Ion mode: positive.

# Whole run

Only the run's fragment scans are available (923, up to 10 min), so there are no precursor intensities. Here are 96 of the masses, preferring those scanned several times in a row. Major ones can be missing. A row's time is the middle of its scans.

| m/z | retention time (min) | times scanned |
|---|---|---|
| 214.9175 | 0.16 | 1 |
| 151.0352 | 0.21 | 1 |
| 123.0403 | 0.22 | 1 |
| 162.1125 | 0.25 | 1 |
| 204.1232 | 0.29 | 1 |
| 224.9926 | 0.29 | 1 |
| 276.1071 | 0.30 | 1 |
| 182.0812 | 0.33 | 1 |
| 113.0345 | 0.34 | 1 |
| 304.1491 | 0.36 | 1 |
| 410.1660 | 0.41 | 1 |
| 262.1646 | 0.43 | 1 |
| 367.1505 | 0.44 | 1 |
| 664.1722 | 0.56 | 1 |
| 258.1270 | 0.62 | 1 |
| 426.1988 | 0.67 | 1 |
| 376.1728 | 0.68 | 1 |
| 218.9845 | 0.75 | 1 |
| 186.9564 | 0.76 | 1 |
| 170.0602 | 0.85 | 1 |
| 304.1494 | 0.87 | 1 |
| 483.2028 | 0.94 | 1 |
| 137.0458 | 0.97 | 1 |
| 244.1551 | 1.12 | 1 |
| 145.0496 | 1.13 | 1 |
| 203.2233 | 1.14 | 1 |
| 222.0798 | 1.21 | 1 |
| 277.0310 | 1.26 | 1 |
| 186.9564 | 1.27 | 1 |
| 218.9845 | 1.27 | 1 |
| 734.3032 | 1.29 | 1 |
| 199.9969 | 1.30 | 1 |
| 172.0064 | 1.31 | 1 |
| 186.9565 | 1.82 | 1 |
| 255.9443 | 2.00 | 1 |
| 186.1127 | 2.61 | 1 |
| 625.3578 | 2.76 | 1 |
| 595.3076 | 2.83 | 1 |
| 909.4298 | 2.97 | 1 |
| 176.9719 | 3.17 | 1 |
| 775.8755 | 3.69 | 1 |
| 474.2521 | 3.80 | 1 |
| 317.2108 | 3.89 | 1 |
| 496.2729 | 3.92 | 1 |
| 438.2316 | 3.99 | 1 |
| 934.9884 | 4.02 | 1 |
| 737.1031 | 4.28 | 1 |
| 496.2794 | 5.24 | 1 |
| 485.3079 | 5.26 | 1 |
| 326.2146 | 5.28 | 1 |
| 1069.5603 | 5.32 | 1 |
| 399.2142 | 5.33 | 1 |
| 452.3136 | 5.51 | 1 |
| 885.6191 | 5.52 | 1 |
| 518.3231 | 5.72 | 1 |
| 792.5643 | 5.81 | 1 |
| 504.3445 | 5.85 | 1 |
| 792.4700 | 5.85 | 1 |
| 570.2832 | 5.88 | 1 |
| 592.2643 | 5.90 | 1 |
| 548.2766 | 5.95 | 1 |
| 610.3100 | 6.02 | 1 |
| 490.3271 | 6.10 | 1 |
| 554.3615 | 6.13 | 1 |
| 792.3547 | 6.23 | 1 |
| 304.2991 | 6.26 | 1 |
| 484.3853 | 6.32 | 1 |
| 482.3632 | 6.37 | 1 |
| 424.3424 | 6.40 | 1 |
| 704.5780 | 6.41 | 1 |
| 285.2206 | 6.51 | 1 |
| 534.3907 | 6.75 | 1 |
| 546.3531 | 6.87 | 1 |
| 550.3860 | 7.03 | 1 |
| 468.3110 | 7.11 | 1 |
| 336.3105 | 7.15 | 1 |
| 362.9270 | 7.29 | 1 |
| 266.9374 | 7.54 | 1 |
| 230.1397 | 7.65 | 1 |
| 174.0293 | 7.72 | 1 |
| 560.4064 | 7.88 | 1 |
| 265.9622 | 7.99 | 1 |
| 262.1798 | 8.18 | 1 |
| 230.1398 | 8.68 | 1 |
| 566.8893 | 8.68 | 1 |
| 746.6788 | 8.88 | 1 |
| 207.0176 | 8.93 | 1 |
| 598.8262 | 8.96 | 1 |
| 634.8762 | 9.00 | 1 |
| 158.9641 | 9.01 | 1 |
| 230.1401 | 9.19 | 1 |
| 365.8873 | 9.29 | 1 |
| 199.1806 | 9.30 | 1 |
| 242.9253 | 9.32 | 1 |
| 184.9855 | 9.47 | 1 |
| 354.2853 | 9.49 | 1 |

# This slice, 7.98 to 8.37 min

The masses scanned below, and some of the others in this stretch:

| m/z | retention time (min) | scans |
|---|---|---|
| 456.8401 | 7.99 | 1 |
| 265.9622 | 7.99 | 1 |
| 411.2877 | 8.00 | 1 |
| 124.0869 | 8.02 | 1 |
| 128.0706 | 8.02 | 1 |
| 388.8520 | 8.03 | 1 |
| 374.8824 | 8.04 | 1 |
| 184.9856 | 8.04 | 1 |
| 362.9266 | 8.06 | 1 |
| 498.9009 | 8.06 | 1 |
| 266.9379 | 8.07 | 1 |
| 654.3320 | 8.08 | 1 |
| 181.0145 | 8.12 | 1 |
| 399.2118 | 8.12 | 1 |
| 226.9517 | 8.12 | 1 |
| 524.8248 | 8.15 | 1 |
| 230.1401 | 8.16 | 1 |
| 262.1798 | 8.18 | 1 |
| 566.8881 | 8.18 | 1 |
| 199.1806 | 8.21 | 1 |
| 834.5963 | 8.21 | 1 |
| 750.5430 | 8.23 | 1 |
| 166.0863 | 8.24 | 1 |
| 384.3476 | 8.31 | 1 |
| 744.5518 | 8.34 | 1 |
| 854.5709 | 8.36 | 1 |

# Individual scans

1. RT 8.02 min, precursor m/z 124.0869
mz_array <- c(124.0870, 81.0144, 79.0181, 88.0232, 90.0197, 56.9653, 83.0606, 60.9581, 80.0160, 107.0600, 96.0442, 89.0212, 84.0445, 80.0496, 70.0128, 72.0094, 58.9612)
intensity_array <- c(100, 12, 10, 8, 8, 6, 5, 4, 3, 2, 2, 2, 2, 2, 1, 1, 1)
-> Best ion formula, uncertain: C6H10N3+.

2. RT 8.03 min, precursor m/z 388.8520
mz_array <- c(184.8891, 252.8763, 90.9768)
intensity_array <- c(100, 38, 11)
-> Likely inorganic or metal-containing ion.

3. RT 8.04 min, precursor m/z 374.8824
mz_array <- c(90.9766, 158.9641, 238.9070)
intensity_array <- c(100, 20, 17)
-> Likely inorganic or metal-containing ion.

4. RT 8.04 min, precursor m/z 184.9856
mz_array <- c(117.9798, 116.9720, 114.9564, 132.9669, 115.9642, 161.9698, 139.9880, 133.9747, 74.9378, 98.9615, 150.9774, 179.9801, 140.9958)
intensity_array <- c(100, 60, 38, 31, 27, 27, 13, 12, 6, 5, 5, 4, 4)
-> Likely inorganic or metal-containing ion.

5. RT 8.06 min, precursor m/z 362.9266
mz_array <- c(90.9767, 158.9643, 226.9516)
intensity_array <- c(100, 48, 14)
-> Likely salt cluster ion.

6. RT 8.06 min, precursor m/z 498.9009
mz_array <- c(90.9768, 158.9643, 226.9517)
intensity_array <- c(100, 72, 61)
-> Likely salt cluster ion.

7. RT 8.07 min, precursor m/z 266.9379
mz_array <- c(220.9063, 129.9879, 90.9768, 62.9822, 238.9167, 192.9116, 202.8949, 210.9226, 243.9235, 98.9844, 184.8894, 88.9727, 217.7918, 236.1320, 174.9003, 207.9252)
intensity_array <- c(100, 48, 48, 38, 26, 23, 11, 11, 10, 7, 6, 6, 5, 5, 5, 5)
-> Likely inorganic or metal-containing ion.

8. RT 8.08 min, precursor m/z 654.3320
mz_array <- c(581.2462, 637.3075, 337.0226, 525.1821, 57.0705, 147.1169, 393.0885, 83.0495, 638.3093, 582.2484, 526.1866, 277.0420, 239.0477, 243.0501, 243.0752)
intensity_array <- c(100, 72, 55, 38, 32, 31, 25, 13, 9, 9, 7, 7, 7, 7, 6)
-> Best ion formula, uncertain: C33H54NO8P2+. A better scan would help confirm this.
Fragment ions:
- 57.0705: C4H9+
- 83.0495: C5H7O+
- 147.1169: C11H15+
- 239.0477: C11H12O4P+
- 525.1821: C25H35O8P2+
- 637.3075: C33H51O8P2+

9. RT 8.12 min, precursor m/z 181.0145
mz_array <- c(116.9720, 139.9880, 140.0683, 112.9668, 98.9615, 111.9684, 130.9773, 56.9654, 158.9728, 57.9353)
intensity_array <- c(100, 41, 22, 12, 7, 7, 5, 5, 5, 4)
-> Likely inorganic or metal-containing ion.

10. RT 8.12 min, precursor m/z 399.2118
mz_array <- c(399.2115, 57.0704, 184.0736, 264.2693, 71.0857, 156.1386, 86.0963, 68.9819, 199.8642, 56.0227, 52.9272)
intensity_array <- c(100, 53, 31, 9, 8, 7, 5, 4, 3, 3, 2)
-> Small ions: 156.1386 C9H18NO+, 86.0963 C5H12N+, 71.0857 C5H11+, 57.0704 C4H9+. Formula candidates: C19H31N2O7+ 0.14.

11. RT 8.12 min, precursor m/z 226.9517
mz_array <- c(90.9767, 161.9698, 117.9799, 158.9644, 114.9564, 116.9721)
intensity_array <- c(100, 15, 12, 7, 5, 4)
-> Likely salt cluster ion.

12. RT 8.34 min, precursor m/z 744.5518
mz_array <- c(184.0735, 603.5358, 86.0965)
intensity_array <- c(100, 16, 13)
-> Ion formula C41H79NO8P+; adduct and structure open.
Fragment ions:
- 86.0965: C5H12N+
- 184.0735: C5H15NO4P+
- 603.5358: C39H71O4+

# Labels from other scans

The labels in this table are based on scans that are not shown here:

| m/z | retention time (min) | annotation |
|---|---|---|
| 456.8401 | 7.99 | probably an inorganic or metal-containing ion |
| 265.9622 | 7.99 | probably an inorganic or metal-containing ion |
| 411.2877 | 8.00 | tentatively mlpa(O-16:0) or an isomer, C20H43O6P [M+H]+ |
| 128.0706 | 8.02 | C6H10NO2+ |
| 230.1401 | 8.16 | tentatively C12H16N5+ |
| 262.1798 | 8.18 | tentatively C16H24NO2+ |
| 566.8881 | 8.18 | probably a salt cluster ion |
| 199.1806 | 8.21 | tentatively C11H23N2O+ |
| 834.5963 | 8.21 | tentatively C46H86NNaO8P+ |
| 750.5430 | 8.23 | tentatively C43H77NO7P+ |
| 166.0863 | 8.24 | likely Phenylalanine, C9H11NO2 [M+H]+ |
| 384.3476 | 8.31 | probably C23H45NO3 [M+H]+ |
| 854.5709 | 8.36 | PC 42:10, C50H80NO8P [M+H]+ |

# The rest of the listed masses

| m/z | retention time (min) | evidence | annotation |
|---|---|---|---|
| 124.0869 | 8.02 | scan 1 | tentatively C6H10N3+ |
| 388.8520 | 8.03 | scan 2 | probably an inorganic or metal-containing ion |
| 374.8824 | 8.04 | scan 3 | probably an inorganic or metal-containing ion |
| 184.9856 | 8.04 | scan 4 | probably an inorganic or metal-containing ion |
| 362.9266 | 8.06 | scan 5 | probably a salt cluster ion |
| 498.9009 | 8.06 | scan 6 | probably a salt cluster ion |
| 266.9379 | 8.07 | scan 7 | probably an inorganic or metal-containing ion |
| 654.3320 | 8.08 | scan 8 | tentatively C33H54NO8P2+ |
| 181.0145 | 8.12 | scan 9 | probably an inorganic or metal-containing ion |
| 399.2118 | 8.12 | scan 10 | no label |
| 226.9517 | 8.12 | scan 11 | probably a salt cluster ion |
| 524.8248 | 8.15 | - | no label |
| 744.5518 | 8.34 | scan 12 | C41H79NO8P+ |